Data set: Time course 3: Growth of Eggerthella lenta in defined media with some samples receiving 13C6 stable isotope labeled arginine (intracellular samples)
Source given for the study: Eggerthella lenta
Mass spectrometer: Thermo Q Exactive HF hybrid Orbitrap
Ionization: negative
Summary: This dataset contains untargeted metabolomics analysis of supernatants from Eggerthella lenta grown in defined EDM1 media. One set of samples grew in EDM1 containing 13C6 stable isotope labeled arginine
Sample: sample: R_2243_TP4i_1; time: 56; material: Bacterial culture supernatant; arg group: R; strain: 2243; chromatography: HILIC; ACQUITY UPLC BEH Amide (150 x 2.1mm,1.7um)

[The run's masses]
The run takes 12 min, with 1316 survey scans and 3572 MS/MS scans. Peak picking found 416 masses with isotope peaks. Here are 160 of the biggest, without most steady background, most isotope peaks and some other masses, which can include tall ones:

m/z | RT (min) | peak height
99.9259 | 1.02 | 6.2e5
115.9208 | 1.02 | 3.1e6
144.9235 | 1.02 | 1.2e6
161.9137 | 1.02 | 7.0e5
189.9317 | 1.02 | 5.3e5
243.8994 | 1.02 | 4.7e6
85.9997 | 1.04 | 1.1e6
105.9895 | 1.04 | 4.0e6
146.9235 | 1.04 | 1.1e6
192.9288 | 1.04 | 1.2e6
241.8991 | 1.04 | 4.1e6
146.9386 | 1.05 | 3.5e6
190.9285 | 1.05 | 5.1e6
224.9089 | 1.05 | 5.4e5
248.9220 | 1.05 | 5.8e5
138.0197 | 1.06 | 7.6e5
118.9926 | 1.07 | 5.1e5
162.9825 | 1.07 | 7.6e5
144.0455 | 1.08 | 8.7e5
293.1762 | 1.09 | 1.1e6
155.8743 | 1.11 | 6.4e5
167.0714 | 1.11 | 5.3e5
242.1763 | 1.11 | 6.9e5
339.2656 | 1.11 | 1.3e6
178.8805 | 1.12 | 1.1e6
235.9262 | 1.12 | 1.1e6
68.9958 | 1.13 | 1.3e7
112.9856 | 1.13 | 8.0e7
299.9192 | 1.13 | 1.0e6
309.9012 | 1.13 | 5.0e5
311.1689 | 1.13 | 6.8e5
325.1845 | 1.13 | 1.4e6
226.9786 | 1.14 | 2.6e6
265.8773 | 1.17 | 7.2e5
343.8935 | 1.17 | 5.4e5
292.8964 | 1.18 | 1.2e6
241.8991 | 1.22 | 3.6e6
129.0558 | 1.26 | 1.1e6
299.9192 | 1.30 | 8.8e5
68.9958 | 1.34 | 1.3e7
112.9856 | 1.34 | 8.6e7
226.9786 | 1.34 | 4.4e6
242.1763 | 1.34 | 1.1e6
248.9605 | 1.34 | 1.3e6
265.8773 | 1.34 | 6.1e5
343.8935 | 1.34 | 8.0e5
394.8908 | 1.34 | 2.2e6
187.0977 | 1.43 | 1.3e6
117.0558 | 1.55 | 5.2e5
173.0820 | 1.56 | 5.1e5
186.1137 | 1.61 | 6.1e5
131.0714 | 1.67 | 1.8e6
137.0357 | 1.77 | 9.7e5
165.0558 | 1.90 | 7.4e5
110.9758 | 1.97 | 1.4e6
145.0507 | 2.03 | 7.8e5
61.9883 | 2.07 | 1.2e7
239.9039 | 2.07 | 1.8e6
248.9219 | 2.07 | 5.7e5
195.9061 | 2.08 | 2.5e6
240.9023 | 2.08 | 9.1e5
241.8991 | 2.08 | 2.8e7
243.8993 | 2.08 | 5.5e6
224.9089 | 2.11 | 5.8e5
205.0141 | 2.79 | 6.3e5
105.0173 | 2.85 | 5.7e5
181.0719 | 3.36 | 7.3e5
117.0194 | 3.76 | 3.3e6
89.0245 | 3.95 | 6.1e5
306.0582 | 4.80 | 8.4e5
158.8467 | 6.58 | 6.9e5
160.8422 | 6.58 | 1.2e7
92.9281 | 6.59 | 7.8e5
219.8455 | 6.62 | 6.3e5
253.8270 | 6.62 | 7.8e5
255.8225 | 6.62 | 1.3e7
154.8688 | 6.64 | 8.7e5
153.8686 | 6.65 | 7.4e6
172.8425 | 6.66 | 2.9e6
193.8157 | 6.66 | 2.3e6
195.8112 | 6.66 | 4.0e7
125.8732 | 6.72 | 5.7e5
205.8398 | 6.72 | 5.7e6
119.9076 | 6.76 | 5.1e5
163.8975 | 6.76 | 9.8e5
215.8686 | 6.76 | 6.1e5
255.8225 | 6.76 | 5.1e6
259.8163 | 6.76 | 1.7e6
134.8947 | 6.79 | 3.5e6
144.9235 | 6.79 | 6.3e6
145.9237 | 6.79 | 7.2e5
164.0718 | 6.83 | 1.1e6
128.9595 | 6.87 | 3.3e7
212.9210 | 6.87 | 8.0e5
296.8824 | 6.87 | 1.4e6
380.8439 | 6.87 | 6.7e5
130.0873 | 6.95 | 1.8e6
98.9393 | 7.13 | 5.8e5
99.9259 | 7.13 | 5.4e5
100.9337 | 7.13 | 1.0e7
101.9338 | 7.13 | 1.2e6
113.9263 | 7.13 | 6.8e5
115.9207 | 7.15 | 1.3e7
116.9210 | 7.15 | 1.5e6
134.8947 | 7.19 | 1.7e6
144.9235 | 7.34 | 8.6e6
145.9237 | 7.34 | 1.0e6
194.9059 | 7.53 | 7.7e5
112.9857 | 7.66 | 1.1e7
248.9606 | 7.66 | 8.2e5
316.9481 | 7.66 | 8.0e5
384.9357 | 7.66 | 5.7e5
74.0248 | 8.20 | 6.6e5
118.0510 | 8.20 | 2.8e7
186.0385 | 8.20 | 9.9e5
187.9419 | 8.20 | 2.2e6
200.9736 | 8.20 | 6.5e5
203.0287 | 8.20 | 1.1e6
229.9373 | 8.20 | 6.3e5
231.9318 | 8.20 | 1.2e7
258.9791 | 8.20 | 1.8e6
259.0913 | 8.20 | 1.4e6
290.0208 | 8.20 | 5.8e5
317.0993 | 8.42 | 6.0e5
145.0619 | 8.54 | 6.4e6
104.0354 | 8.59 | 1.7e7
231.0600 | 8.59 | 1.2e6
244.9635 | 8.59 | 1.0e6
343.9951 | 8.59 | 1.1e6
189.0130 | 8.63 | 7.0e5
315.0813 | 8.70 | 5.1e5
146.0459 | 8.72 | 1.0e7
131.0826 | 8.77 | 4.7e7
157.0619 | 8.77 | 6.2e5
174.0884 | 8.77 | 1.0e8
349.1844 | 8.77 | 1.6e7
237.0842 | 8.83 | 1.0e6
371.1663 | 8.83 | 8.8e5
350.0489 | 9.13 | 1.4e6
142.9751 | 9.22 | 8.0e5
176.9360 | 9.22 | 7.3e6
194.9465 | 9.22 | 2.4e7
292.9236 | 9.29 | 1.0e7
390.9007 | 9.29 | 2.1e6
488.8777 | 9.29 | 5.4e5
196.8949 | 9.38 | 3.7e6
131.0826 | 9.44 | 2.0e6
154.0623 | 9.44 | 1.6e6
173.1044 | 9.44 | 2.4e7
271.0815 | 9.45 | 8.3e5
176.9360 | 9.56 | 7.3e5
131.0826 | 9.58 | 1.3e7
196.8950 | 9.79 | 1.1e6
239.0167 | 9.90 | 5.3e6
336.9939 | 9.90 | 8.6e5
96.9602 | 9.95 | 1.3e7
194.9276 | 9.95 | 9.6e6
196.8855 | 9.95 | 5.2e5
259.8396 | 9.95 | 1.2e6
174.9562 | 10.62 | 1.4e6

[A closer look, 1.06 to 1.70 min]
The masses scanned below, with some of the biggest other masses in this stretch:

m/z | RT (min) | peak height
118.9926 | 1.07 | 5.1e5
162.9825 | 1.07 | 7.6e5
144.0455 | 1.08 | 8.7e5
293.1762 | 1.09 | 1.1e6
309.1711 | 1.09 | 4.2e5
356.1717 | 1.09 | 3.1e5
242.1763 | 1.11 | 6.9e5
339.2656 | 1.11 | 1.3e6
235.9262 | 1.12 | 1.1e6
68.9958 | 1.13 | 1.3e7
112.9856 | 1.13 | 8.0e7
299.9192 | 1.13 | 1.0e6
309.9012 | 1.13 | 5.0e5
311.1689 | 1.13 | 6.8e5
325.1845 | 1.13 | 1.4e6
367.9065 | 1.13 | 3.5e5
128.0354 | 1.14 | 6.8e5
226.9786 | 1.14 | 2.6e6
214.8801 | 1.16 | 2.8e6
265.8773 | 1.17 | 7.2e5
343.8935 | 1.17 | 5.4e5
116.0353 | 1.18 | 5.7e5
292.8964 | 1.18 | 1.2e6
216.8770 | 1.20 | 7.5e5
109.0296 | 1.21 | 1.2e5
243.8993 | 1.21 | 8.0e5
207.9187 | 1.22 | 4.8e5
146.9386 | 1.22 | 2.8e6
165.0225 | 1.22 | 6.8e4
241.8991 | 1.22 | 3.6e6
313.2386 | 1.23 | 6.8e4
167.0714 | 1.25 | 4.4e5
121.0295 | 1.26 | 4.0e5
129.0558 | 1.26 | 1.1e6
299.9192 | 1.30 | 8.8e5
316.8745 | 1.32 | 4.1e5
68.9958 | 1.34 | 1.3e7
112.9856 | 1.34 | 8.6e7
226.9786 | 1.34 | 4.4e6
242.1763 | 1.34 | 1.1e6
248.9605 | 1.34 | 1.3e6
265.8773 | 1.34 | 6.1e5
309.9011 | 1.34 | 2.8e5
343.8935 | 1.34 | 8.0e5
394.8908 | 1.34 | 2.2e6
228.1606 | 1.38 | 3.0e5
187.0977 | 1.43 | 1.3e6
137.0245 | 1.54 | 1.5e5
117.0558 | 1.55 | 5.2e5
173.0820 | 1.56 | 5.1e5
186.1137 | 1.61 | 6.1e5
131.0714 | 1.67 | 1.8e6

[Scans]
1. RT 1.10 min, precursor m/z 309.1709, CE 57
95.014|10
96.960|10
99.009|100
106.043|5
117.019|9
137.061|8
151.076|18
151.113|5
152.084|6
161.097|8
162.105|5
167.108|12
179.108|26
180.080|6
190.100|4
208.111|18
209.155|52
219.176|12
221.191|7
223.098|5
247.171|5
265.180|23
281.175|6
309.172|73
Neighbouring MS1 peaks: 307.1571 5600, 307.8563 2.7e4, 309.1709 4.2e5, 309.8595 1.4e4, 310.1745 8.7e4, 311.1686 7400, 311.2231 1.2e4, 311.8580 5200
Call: Composition C17H25O5-; not identified further. A better scan would help confirm this. Confidence 0.98.
Annotated peaks: 309.172 = C17H25O5- (precursor) | 247.171 = C16H23O2- (CH2O3 lost) | 223.098 = C12H15O4- (C5H10O lost) | 221.191 = C15H25O- (C2O4 lost) | 219.176 = C15H23O- (C2H2O4 lost) | 209.155 = C13H21O2- | 208.111 = C12H16O3-• | 179.108 = C11H15O2- | 167.108 = C10H15O2- | 161.097 = C11H13O- | 151.113 = C10H15O- | 151.076 = C9H11O2- | 137.061 = C8H9O2- | 117.019 = C4H5O4- | 99.009 = C4H3O3- | 95.014 = C5H3O2-

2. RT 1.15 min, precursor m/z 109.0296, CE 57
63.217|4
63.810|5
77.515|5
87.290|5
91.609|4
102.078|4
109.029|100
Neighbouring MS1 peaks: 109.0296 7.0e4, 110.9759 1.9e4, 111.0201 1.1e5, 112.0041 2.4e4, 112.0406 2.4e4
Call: Composition C6H5O2-; not identified further. A better scan would help confirm this.

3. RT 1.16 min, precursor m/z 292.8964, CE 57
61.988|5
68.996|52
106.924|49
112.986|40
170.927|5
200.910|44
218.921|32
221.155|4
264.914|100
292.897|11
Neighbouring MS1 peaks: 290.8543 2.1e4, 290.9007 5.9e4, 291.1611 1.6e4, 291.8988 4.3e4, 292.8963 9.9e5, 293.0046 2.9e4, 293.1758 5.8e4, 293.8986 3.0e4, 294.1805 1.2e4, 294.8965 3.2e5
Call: Reads as inorganic or metal-containing ion. Confidence 0.80.

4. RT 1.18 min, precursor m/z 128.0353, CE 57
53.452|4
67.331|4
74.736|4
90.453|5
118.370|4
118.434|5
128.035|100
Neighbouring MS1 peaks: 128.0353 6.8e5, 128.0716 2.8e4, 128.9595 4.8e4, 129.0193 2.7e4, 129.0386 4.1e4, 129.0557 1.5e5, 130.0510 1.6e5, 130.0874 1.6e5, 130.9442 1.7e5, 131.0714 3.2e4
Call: Composition C5H6NO3-; not identified further. A better scan would help confirm this.

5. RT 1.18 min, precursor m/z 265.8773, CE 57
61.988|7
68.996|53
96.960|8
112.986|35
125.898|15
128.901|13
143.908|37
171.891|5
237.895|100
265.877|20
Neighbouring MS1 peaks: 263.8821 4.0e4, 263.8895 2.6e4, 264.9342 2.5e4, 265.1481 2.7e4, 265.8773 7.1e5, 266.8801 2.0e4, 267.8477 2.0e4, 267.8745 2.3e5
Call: Reads as inorganic or metal-containing ion. Confidence 0.80.

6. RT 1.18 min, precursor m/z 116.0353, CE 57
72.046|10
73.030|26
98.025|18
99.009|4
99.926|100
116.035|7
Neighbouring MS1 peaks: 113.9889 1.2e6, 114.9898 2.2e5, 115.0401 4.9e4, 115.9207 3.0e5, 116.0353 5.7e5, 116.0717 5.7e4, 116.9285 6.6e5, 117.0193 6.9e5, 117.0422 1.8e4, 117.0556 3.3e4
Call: Composition C4H6NO3-; not identified further. Some main peaks are unassigned, so the spectrum may be mixed.

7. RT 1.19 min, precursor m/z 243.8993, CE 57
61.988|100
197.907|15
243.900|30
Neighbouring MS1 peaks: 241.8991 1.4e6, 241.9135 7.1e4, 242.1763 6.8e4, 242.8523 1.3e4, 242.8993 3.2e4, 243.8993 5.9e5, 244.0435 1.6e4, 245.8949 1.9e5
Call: Reads as inorganic or metal-containing ion. A better scan would help confirm this. Confidence 0.78.

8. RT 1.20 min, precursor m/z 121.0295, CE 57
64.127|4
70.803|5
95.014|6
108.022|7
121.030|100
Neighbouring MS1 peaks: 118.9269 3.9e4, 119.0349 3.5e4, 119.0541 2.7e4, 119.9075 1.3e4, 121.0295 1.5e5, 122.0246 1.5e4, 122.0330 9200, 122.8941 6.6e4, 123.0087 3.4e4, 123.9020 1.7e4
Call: C7H5O2-; most likely C7H6O2 as [M-H]-. No structure assigned. Confidence 0.83.
Ranked candidates for C7H6O2 [M-H]-: 2-Hydroxybenzaldehyde, O=Cc1ccccc1O, p=0.14 | 4-hydroxybenzaldehyde, O=Cc1ccc(O)cc1, p=0.04 | not listed, p=0.82
Annotated peaks: 121.030 = C7H5O2- (precursor) | 108.022 = C6H4O2-• | 95.014 = C5H3O2- (C2H2 lost)

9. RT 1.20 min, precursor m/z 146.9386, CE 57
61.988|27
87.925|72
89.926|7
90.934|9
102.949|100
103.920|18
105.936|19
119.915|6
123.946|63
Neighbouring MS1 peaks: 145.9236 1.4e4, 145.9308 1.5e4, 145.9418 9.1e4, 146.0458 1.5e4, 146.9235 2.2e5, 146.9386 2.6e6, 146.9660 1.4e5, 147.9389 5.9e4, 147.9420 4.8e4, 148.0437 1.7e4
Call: Reads as inorganic or metal-containing ion. Confidence 0.80.

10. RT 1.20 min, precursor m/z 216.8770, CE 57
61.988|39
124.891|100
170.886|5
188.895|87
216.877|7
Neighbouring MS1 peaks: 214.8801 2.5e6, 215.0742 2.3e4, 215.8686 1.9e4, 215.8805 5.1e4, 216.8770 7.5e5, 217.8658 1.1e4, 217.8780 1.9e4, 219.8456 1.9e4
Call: Reads as inorganic or metal-containing ion. Confidence 0.80.

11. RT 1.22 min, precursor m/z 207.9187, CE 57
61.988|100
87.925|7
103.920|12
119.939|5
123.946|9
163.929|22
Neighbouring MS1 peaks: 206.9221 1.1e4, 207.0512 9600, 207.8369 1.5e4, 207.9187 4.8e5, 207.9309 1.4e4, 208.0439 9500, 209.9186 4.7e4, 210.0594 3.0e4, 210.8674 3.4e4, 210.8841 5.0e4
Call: Reads as inorganic or metal-containing ion. Confidence 0.80.

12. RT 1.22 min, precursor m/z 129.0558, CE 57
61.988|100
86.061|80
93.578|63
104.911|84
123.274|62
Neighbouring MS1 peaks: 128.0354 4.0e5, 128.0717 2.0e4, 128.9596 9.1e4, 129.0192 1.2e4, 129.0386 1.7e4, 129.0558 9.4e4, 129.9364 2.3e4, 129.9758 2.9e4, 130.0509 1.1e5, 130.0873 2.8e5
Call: Composition C6H9O3-; not identified further. Some main peaks are unassigned, so the spectrum may be mixed. The spectrum may be mixed.

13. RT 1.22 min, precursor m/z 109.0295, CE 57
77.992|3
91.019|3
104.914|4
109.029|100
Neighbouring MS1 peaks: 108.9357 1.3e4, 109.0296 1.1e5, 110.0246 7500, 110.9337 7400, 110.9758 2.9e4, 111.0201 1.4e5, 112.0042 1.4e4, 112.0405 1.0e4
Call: Best ion formula, uncertain: C6H5O2-.

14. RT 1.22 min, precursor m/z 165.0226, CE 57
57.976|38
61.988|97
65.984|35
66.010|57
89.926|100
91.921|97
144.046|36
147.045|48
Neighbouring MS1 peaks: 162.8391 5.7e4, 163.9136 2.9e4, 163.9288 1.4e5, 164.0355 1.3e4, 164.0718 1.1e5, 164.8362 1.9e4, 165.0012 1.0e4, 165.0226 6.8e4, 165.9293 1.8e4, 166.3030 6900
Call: Reads as inorganic or metal-containing ion. A better scan would help confirm this. Confidence 0.78.

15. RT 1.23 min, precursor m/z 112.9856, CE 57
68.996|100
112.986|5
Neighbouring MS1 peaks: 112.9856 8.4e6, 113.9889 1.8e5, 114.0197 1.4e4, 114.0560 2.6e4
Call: [M-H]- of C2HF3O2, probably Trifluoroacetic acid, O=C(O)C(F)(F)F. Confidence 0.72. Class: Carboxylic acids and derivatives. A better scan would help confirm this.
Ranked candidates for C2HF3O2 [M-H]-: Trifluoroacetic acid, O=C(O)C(F)(F)F, p=0.72 | not listed, p=0.28
Annotated peaks: 112.986 = C2F3O2- (precursor) | 68.996 = CF3- (CO2 lost)

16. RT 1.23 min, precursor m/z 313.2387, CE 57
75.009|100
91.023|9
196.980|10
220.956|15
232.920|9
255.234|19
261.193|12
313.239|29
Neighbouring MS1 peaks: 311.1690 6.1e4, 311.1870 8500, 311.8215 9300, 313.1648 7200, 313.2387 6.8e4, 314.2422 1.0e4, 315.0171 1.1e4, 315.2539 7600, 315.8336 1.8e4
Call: C18H33O4-; most likely C18H34O4 as [M-H]-. No structure assigned. Confidence 0.89.
Ranked candidates for C18H34O4 [M-H]-: 2-hexadecanoyloxyacetic acid, CCCCCCCCCCCCCCCC(=O)OCC(=O)O, p=0.31 | not listed, p=0.69
Annotated peaks: 313.239 = C18H33O4- (precursor) | 255.234 = C16H31O2- (C2H2O2 lost) | 75.009 = C2H3O3-

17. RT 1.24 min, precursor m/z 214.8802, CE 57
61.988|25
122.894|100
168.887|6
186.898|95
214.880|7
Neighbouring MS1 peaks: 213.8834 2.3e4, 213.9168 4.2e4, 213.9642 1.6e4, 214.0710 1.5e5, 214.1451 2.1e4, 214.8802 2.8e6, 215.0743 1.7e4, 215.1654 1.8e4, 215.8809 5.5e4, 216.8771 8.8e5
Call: Reads as inorganic or metal-containing ion. Confidence 0.80.

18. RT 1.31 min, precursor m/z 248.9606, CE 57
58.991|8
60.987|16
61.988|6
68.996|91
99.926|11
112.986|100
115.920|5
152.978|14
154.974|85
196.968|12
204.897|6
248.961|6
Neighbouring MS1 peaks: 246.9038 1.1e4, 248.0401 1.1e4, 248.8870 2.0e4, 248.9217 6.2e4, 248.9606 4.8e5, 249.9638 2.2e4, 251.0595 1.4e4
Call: Comes out with scan 15, and together they fit one molecule, C2HF3O2, as [M-H]- there and [2M+Na-2H]- here. That would make the ion C4F6NaO4-.
Annotated peaks: 248.961 = C4F6NaO4- (precursor) | 154.974 = C2F4NaO2- (C2F2O2 lost) | 112.986 = C2F3O2- | 68.996 = CF3-

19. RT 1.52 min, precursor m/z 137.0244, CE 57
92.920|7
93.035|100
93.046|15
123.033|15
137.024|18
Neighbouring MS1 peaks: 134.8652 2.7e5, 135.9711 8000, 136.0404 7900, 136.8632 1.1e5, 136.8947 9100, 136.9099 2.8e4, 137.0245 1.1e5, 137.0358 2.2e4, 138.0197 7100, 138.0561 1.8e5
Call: Composition C7H5O3-; not identified further. Confidence 1.00.
Annotated peaks: 137.024 = C7H5O3- (precursor) | 93.035 = C6H5O- (CO2 lost)

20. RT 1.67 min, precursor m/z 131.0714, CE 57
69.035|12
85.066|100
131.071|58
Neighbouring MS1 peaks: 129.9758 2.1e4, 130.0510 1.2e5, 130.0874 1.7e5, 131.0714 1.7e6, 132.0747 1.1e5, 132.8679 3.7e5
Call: Composition C6H11O3-; not identified further. Confidence 1.00. Class: Fatty Acyls.
Annotated peaks: 131.071 = C6H11O3- (precursor) | 85.066 = C5H9O- (CH2O2 lost) | 69.035 = C4H5O- (C2H6O2 lost)

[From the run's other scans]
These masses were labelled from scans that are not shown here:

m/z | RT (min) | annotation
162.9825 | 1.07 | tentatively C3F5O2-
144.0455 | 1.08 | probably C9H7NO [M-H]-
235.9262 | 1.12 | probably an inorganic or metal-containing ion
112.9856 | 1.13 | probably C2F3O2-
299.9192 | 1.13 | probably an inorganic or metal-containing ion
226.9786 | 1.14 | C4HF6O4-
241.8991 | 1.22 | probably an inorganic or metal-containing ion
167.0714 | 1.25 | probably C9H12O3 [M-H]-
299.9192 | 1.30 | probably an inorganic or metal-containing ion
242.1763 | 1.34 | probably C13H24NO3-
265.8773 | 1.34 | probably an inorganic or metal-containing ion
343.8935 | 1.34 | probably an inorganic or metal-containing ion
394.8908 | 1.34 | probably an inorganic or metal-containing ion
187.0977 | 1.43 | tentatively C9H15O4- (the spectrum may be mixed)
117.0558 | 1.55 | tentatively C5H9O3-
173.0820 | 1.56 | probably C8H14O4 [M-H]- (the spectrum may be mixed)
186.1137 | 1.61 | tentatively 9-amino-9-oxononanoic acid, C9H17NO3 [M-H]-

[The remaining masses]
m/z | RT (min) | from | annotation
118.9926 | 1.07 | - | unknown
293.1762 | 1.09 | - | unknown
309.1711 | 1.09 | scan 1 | probably C17H25O5-
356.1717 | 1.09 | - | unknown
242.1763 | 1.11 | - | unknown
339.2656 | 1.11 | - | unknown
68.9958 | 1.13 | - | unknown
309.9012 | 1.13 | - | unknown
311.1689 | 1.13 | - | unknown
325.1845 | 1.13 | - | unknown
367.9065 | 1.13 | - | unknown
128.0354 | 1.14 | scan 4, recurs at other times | probably C5H6NO3- (perhaps background, or a peak's tail)
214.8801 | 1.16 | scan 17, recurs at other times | probably an inorganic or metal-containing ion (perhaps background, or a peak's tail)
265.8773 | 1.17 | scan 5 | probably an inorganic or metal-containing ion
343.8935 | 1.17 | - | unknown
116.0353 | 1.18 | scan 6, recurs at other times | probably C4H6NO3- (the spectrum may be mixed) (perhaps background, or a peak's tail)
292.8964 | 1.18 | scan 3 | probably an inorganic or metal-containing ion
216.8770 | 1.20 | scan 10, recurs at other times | probably an inorganic or metal-containing ion (perhaps background, or a peak's tail)
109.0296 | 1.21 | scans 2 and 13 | probably C6H5O2-
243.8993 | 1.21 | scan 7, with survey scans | probably an isotope peak of 241.8991
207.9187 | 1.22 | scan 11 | probably an inorganic or metal-containing ion
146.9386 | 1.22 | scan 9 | probably an inorganic or metal-containing ion
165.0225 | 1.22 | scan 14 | probably an inorganic or metal-containing ion
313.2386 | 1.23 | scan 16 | probably C18H34O4 [M-H]-
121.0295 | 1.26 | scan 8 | probably C7H6O2 [M-H]-
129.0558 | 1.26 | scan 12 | probably C6H9O3- (the spectrum may be mixed)
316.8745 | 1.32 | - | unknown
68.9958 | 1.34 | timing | probably an in-source fragment of the molecule that gives 112.9856 (likely Trifluoroacetic acid), usually a lab contaminant
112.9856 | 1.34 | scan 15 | likely Trifluoroacetic acid, C2HF3O2 [M-H]-, usually a lab contaminant
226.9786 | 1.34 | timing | probably [2M-H]- of the molecule that gives 112.9856 (likely Trifluoroacetic acid), usually a lab contaminant
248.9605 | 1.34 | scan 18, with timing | probably [2M+Na-2H]- of the molecule that gives 112.9856 (likely Trifluoroacetic acid), usually a lab contaminant
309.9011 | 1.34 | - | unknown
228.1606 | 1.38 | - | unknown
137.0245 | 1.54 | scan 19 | C7H5O3-
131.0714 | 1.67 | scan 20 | C6H11O3-

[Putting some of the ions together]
- At 1.34 min, 4 masses probably come from one molecule, likely Trifluoroacetic acid (C2HF3O2), usually a lab contaminant: 112.9856 [M-H]-, 226.9786 [2M-H]-, 248.9605 [2M+Na-2H]- and 68.9958 fragment.